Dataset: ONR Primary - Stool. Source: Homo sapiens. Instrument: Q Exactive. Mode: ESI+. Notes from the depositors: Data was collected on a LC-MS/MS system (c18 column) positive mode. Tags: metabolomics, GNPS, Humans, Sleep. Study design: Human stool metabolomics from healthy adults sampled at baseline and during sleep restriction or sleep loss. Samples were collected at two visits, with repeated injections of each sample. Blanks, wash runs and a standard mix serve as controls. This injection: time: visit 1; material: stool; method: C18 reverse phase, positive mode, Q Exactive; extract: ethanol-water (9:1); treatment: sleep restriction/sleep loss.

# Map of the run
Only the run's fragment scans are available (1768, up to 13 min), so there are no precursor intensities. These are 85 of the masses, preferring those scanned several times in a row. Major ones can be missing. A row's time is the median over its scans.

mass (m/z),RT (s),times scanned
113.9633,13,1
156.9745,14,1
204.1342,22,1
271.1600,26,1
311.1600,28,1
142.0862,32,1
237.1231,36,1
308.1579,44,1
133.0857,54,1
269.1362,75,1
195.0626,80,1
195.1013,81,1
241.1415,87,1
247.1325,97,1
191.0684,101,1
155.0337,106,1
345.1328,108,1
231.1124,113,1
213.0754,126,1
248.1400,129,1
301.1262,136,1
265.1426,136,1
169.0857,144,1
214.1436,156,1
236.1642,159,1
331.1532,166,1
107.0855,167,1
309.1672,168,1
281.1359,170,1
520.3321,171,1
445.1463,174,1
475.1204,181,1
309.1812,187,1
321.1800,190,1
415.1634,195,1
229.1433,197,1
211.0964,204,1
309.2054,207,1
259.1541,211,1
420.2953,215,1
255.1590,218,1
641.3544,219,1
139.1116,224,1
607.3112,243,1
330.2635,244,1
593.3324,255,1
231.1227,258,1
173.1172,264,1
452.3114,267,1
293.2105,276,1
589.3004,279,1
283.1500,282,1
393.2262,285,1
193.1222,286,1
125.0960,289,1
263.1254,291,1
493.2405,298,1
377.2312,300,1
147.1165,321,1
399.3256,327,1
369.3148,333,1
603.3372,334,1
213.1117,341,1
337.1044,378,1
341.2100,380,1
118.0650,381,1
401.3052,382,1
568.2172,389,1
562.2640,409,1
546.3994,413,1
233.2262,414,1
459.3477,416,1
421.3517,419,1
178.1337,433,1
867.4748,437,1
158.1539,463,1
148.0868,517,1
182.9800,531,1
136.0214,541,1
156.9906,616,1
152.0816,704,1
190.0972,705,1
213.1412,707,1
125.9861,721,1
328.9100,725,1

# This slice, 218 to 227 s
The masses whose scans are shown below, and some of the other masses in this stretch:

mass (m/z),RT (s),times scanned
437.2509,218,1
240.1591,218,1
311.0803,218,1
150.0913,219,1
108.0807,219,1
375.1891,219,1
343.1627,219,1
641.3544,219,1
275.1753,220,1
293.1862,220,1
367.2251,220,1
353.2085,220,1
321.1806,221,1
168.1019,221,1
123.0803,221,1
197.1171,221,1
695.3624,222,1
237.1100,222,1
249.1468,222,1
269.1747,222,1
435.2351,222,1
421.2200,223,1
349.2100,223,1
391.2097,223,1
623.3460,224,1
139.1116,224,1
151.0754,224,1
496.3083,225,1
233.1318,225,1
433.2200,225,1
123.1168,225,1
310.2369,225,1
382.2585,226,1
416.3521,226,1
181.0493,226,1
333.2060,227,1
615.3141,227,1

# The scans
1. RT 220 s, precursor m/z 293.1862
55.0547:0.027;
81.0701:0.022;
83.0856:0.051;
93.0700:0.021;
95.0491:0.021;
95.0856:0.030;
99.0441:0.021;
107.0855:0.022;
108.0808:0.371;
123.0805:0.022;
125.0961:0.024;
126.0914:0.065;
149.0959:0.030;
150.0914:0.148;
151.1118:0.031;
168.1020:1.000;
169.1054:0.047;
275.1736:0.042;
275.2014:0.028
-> Ion formula C16H25N2O3+; adduct and structure open.
Fragment ions: 168.1020: C9H14NO2+ (loss of C7H11NO); 150.0914: C9H12NO+ (loss of C7H13NO2); 126.0914: C7H12NO+ (loss of C9H13NO2); 108.0808: C7H10N+ (loss of C9H15NO3); 83.0856: C6H11+

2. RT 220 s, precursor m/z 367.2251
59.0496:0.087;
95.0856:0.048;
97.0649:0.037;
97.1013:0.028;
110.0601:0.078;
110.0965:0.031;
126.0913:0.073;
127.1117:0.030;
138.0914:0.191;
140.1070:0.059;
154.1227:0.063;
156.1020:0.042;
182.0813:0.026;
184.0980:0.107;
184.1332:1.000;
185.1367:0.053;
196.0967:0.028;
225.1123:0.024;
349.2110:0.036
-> Fragments with one fitting formula: 154.1227 C9H16NO+, 140.1070 C8H14NO+, 138.0914 C8H12NO+, 126.0913 C7H12NO+, 110.0601 C6H8NO+, 59.0496 C3H7O+. Formula: undetermined. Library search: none.

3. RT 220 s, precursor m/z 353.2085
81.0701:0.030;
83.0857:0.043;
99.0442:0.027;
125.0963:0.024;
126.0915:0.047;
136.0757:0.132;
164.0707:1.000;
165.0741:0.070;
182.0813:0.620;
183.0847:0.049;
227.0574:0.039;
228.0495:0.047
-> Ion formula probably C18H29N2O5+.
Fragment ions: 182.0813: C9H12NO3+ (loss of C9H17NO2); 164.0707: C9H10NO2+ (loss of C9H19NO3); 136.0757: C8H10NO+; 126.0915: C7H12NO+; 83.0857: C6H11+

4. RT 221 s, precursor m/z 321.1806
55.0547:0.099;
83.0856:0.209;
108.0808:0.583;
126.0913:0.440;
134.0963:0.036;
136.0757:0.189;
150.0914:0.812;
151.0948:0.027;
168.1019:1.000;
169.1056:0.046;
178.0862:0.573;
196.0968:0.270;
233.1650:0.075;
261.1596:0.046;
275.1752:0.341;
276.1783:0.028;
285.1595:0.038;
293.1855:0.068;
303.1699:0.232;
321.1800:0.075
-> Ion formula C17H25N2O4+; adduct and structure open.
Fragment ions: 321.1800: precursor; 303.1699: C17H23N2O3+ (loss of H2O); 293.1855: C16H25N2O3+ (loss of CO); 275.1752: C16H23N2O2+ (loss of CH2O2); 261.1596: C15H21N2O2+ (loss of C2H4O2); 233.1650: C14H21N2O+ (loss of C3H4O3); 196.0968: C10H14NO3+ (loss of C7H11NO); 178.0862: C10H12NO2+ (loss of C7H13NO2); 168.1019: C9H14NO2+ (loss of C8H11NO2); 150.0914: C9H12NO+ (loss of C8H13NO3); 136.0757: C8H10NO+ (loss of C9H15NO3); 126.0913: C7H12NO+ (loss of C10H13NO3); 108.0808: C7H10N+; 83.0856: C6H11+; 55.0547: C4H7+

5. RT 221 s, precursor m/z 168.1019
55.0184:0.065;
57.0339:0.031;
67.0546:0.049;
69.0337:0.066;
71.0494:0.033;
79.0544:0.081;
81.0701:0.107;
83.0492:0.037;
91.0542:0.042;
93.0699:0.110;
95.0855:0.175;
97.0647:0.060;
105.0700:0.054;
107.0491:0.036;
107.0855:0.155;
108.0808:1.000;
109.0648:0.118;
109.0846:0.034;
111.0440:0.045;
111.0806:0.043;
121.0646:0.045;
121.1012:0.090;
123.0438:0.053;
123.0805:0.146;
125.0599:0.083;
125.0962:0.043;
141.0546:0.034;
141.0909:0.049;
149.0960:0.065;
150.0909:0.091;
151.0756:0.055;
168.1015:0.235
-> Ion formula C9H14NO2+; adduct and structure open.
Fragment ions: 168.1015: precursor; 151.0756: C9H11O2+ (loss of NH3); 150.0909: C9H12NO+ (loss of H2O); 141.0909: C8H13O2+ (loss of HCN); 125.0962: C8H13O+ (loss of HNCO); 125.0599: C7H9O2+ (loss of C2H5N); 123.0805: C8H11O+ (loss of CH3NO); 123.0438: C7H7O2+ (loss of C2H7N); 121.0646: C8H9O+ (loss of CH5NO); 111.0806: C7H11O+ (loss of C2H3NO); 111.0440: C6H7O2+ (loss of C3H7N); 109.0648: C7H9O+ (loss of C2H5NO); 108.0808: C7H10N+ (loss of C2H4O2); 107.0855: C8H11+ (loss of CH3NO2); 105.0700: C8H9+ (loss of CH5NO2); 97.0647: C6H9O+ (loss of C3H5NO); 95.0855: C7H11+ (loss of C2H3NO2); 93.0699: C7H9+ (loss of C2H5NO2); 91.0542: C7H7+ (loss of C2H7NO2); 81.0701: C6H9+ (loss of C3H5NO2); 79.0544: C6H7+ (loss of C3H7NO2); 69.0337: C4H5O+ (loss of C5H9NO); 67.0546: C5H7+ (loss of C4H7NO2); 55.0184: C3H3O+ (loss of C6H11NO)

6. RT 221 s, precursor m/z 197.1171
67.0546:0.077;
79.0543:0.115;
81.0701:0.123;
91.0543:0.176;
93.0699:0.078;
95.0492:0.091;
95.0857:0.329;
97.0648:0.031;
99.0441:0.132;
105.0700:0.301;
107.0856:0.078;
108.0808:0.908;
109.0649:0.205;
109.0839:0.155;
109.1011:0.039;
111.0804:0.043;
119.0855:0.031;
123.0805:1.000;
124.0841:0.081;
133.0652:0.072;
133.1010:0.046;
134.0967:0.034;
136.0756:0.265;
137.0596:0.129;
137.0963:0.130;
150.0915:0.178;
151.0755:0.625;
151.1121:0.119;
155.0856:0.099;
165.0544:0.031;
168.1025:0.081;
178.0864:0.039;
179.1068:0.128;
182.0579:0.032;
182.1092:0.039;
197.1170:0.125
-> Ion formula C11H17O3+; adduct and structure open.
Fragment ions: 197.1170: precursor; 179.1068: C11H15O2+ (loss of H2O); 151.1121: C10H15O+ (loss of CH2O2); 151.0755: C9H11O2+ (loss of C2H6O); 137.0963: C9H13O+ (loss of C2H4O2); 137.0596: C8H9O2+ (loss of C3H8O); 133.1010: C10H13+ (loss of CH2O2 + H2O); 133.0652: C9H9O+; 123.0805: C8H11O+ (loss of C3H6O2); 111.0804: C7H11O+ (loss of C4H6O2); 109.0649: C7H9O+ (loss of C4H8O2); 107.0856: C8H11+ (loss of C3H6O3); 105.0700: C8H9+ (loss of C3H8O3); 99.0441: C5H7O2+ (loss of C6H10O); 95.0857: C7H11+ (loss of C4H6O3); 95.0492: C6H7O+ (loss of C5H10O2); 93.0699: C7H9+ (loss of C4H8O3); 91.0543: C7H7+ (loss of C4H10O3); 81.0701: C6H9+ (loss of C5H8O3); 79.0543: C6H7+ (loss of C5H10O3); 67.0546: C5H7+ (loss of C6H10O3)

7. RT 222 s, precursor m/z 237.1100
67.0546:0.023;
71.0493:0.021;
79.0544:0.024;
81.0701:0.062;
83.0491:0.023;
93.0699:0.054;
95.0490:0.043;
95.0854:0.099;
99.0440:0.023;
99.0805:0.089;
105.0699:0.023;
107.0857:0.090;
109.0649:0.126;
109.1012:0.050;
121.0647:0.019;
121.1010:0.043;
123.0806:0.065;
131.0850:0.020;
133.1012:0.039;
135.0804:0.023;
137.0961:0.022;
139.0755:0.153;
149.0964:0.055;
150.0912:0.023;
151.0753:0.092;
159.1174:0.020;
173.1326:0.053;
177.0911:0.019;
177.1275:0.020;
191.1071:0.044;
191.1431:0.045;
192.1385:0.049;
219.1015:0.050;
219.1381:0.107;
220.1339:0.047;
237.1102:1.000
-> Likely formula C11H18O4 ([M+Na]+, ion C11H18NaO4+). This scan alone may not settle the call.
Fragment ions: 237.1102: precursor; 177.0911: C11H13O2+; 151.0753: C9H11O2+; 149.0964: C10H13O+; 139.0755: C8H11O2+ (loss of C3H7NaO2); 137.0961: C9H13O+ (loss of C2H5NaO3); 135.0804: C9H11O+; 133.1012: C10H13+; 131.0850: C10H11+; 123.0806: C8H11O+ (loss of C3H7NaO3); 121.1010: C9H13+ (loss of C2H5NaO4); 121.0647: C8H9O+; 109.1012: C8H13+ (loss of C3H5NaO4); 109.0649: C7H9O+ (loss of C4H9NaO3); 107.0857: C8H11+ (loss of C3H7NaO4); 105.0699: C8H9+; 99.0805: C6H11O+ (loss of C5H7NaO3); 99.0440: C5H7O2+ (loss of C6H11NaO2); 95.0854: C7H11+ (loss of C4H7NaO4); 95.0490: C6H7O+ (loss of C5H11NaO3); 93.0699: C7H9+ (loss of C4H9NaO4); 83.0491: C5H7O+ (loss of C6H11NaO3); 81.0701: C6H9+ (loss of C5H9NaO4); 79.0544: C6H7+ (loss of C5H11NaO4); 71.0493: C4H7O+ (loss of C7H11NaO3); 67.0546: C5H7+ (loss of C6H11NaO4)

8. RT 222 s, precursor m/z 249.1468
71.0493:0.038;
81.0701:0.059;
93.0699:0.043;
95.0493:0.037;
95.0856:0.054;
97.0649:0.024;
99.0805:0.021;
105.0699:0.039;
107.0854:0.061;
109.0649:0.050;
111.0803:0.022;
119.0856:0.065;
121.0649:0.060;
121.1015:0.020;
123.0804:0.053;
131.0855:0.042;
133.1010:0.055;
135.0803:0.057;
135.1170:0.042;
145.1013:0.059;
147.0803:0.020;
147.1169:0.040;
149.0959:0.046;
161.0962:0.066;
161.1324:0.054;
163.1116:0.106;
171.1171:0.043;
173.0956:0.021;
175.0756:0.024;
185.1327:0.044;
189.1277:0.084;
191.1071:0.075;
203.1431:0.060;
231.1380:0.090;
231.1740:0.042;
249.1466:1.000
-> Fragments with one fitting formula: 171.1171 C13H15+, 163.1116 C11H15O+, 161.1324 C12H17+, 149.0959 C10H13O+, 147.1169 C11H15+, 145.1013 C11H13+, 135.1170 C10H15+, 135.0803 C9H11O+, 133.1010 C10H13+, 131.0855 C10H11+, 123.0804 C8H11O+, 121.1015 C9H13+, 121.0649 C8H9O+, 119.0856 C9H11+, 111.0803 C7H11O+, 109.0649 C7H9O+, 107.0854 C8H11+, 105.0699 C8H9+, 99.0805 C6H11O+, 97.0649 C6H9O+, 95.0856 C7H11+, 95.0493 C6H7O+, 93.0699 C7H9+, 81.0701 C6H9+, 71.0493 C4H7O+. Formula: undetermined. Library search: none.

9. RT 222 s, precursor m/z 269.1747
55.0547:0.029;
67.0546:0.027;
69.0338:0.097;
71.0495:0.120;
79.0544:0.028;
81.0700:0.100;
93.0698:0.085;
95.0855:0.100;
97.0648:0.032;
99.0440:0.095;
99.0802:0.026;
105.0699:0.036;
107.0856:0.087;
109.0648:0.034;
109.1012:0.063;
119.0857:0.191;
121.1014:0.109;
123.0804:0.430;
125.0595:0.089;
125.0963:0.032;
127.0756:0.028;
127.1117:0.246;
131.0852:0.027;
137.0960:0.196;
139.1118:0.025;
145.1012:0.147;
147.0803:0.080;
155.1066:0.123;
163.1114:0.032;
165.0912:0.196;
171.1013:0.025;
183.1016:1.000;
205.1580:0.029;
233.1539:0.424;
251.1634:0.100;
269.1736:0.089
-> Ion formula C15H25O4+; adduct and structure open.
Fragment ions: 269.1736: precursor; 251.1634: C15H23O3+ (loss of H2O); 233.1539: C15H21O2+ (loss of 2 H2O); 183.1016: C10H15O3+ (loss of C5H10O); 165.0912: C10H13O2+ (loss of C5H12O2); 155.1066: C9H15O2+ (loss of C6H10O2); 147.0803: C10H11O+; 145.1012: C11H13+; 137.0960: C9H13O+ (loss of C6H12O3); 127.1117: C8H15O+ (loss of C7H10O3); 125.0595: C7H9O2+ (loss of C8H16O2); 123.0804: C8H11O+ (loss of C7H14O3); 121.1014: C9H13+ (loss of C6H12O4); 119.0857: C9H11+ (loss of C6H14O4); 109.1012: C8H13+ (loss of C7H12O4); 107.0856: C8H11+ (loss of C7H14O4); 99.0440: C5H7O2+ (loss of C10H18O2); 95.0855: C7H11+ (loss of C8H14O4); 93.0698: C7H9+ (loss of C8H16O4); 81.0700: C6H9+ (loss of C9H16O4); 71.0495: C4H7O+ (loss of C11H18O3); 69.0338: C4H5O+

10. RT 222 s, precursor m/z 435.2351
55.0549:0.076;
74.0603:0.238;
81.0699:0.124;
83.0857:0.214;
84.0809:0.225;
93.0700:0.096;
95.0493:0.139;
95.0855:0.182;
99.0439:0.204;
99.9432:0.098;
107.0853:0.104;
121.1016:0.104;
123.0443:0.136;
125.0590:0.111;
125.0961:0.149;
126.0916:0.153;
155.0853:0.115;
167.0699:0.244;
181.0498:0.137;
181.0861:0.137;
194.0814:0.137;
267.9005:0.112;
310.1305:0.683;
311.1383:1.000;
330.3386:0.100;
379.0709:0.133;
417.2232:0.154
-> Fragments with one fitting formula: 155.0853 C12H11+, 126.0916 C7H12NO+, 125.0961 C8H13O+, 123.0443 C7H7O2+, 121.1016 C9H13+, 107.0853 C8H11+, 99.0439 C5H7O2+, 95.0855 C7H11+, 95.0493 C6H7O+, 93.0700 C7H9+, 84.0809 C5H10N+, 83.0857 C6H11+, 81.0699 C6H9+, 74.0603 C3H8NO+. Often a marker: 84.0809 (lysine or pipecolate immonium); isomers are possible. Formula: undetermined. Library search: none.

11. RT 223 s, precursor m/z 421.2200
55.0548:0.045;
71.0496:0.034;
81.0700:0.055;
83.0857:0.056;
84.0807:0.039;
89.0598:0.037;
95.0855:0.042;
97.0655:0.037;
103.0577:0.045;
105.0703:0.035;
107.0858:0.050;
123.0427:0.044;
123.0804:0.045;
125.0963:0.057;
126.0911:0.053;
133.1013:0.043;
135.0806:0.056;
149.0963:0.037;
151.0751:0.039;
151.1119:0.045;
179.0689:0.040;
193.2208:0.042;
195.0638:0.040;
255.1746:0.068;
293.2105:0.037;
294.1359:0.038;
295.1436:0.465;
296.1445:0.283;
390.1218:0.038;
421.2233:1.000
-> Fragments with one fitting formula: 151.1119 C10H15O+, 149.0963 C10H13O+, 135.0806 C9H11O+, 133.1013 C10H13+, 126.0911 C7H12NO+, 125.0963 C8H13O+, 123.0804 C8H11O+, 107.0858 C8H11+, 105.0703 C8H9+, 95.0855 C7H11+, 89.0598 C4H9O2+, 84.0807 C5H10N+, 83.0857 C6H11+, 81.0700 C6H9+, 71.0496 C4H7O+, 55.0548 C4H7+. Formula: undetermined. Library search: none.

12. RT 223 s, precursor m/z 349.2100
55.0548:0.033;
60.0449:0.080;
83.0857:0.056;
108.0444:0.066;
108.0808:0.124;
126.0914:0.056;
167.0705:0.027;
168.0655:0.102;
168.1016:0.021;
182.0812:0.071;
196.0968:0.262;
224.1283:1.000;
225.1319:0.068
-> Fragments with one fitting formula: 168.0655 C8H10NO3+, 126.0914 C7H12NO+, 108.0808 C7H10N+, 108.0444 C6H6NO+, 83.0857 C6H11+, 60.0449 C2H6NO+. Formula: undetermined. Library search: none.

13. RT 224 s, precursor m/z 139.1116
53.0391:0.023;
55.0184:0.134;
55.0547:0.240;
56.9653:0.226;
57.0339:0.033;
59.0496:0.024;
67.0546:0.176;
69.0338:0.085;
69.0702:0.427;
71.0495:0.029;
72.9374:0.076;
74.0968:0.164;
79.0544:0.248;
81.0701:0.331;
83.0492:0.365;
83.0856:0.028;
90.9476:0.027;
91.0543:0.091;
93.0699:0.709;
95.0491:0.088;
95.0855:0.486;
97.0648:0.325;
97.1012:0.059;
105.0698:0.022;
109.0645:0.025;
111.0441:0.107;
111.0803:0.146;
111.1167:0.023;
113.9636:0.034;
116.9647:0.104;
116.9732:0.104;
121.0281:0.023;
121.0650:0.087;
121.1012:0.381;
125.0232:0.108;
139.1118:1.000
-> Ion formula C9H15O+; adduct and structure open.
Fragment ions: 139.1118: precursor; 121.1012: C9H13+ (loss of H2O); 111.0803: C7H11O+ (loss of C2H4); 97.1012: C7H13+ (loss of C2H2O); 97.0648: C6H9O+ (loss of C3H6); 95.0855: C7H11+ (loss of C2H4O); 95.0491: C6H7O+ (loss of C3H8); 93.0699: C7H9+ (loss of C2H6O); 91.0543: C7H7+; 83.0492: C5H7O+ (loss of C4H8); 81.0701: C6H9+ (loss of C3H6O); 79.0544: C6H7+ (loss of C3H8O); 71.0495: C4H7O+ (loss of C5H8); 69.0702: C5H9+ (loss of C4H6O); 69.0338: C4H5O+ (loss of C5H10); 67.0546: C5H7+ (loss of C4H8O); 57.0339: C3H5O+ (loss of C6H10); 55.0547: C4H7+ (loss of C5H8O); 55.0184: C3H3O+ (loss of C6H12)

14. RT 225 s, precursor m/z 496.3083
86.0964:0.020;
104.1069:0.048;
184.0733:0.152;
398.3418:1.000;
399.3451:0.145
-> Ion formula probably C27H46NO5S+.
Fragment ions: 398.3418: C27H44NO+ (loss of H2O4S); 104.1069: C5H14NO+

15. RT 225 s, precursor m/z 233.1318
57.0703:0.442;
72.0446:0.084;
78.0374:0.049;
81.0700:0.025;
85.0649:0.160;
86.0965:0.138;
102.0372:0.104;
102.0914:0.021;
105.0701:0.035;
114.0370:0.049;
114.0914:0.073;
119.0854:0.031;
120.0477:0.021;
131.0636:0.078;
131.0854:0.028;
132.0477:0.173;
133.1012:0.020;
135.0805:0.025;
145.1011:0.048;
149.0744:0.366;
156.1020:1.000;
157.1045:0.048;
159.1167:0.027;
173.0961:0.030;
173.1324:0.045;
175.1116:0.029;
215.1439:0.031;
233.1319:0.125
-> Likely formula C10H20N2O2S ([M+H]+, ion C10H21N2O2S+).
Possible structures for C10H20N2O2S [M+H]+ (probability): CCC(C)C(=O)NCCC(=O)NCCS (in silico) (15%); something else (85%)
Fragment ions: 233.1319: precursor; 156.1020: C8H14NO2+ (loss of C2H7NS); 149.0744: C5H13N2OS+ (loss of C5H8O); 132.0477: C5H10NOS+ (loss of C5H11NO); 131.0636: C5H11N2S+ (loss of C5H10O2); 114.0914: C6H12NO+ (loss of C4H9NOS); 114.0370: C5H8NS+ (loss of C5H13NO2); 102.0372: C4H8NS+ (loss of C6H13NO2); 86.0965: C5H12N+ (loss of C5H9NO2S); 85.0649: C5H9O+ (loss of C5H12N2OS); 78.0374: C2H8NS+ (loss of C8H13NO2); 72.0446: C3H6NO+ (loss of C7H15NOS); 57.0703: C4H9+ (loss of C6H12N2O2S)

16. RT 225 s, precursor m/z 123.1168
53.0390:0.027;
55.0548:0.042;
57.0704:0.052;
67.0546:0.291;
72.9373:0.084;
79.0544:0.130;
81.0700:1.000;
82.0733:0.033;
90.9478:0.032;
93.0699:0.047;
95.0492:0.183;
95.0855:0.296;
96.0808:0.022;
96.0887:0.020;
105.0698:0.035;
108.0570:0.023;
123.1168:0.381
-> Ion formula C9H15+; adduct and structure open.
Fragment ions: 123.1168: precursor; 95.0855: C7H11+ (loss of C2H4); 93.0699: C7H9+ (loss of C2H6); 81.0700: C6H9+ (loss of C3H6); 79.0544: C6H7+ (loss of C3H8); 67.0546: C5H7+ (loss of C4H8); 57.0704: C4H9+ (loss of C5H6); 55.0548: C4H7+ (loss of C5H8)

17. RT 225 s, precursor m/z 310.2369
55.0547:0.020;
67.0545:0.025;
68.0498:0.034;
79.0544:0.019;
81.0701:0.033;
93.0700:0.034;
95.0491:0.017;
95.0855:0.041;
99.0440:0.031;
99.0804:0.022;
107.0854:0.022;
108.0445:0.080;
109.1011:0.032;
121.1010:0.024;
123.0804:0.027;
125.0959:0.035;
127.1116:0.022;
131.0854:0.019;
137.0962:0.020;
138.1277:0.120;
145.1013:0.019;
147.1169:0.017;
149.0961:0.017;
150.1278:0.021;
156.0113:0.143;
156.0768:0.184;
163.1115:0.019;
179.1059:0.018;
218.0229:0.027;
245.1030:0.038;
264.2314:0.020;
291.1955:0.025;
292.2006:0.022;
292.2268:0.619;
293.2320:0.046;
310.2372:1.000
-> Ion formula probably C18H32NO3+. This scan alone may not settle the call.
Fragment ions: 310.2372: precursor; 292.2268: C18H30NO2+ (loss of H2O); 138.1277: C9H16N+ (loss of C9H16O3); 125.0959: C8H13O+ (loss of C10H19NO2); 123.0804: C8H11O+ (loss of C10H21NO2); 109.1011: C8H13+; 108.0445: C6H6NO+; 99.0440: C5H7O2+; 95.0855: C7H11+; 93.0700: C7H9+; 81.0701: C6H9+; 68.0498: C4H6N+; 67.0545: C5H7+

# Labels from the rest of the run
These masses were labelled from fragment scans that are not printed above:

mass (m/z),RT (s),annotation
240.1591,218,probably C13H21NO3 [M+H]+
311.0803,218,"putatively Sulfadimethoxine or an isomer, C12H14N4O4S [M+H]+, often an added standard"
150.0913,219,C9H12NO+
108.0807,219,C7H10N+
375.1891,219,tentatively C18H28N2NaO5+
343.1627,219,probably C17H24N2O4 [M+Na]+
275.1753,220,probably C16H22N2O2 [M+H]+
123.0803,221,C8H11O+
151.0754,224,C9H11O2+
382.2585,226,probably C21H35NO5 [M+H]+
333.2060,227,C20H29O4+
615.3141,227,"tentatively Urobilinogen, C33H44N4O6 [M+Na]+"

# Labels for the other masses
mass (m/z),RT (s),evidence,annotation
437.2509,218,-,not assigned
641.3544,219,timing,probably [2M+H]+ of the molecule that gives 343.1627 (C17H24N2O4)
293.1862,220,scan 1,C16H25N2O3+
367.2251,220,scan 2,not assigned
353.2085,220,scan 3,tentatively C18H29N2O5+
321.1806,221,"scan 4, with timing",probably [M+H]+ of the molecule that gives 343.1627 (C17H24N2O4)
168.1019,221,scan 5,C9H14NO2+
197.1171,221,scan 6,C11H17O3+
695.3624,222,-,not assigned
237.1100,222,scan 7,probably C11H18O4 [M+Na]+
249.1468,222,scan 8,not assigned
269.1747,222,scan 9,C15H25O4+
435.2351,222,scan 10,not assigned
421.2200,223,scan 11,not assigned
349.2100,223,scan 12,not assigned
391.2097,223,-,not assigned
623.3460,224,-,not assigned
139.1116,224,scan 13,C9H15O+
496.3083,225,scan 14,tentatively C27H46NO5S+
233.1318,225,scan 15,probably C10H20N2O2S [M+H]+
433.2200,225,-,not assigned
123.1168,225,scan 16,C9H15+
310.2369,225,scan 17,tentatively C18H32NO3+
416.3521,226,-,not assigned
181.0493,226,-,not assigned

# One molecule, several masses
- At 219 s, 3 masses probably come from one molecule, C17H24N2O4: 343.1627 [M+Na]+, 321.1806 [M+H]+ and 641.3544 [2M+H]+.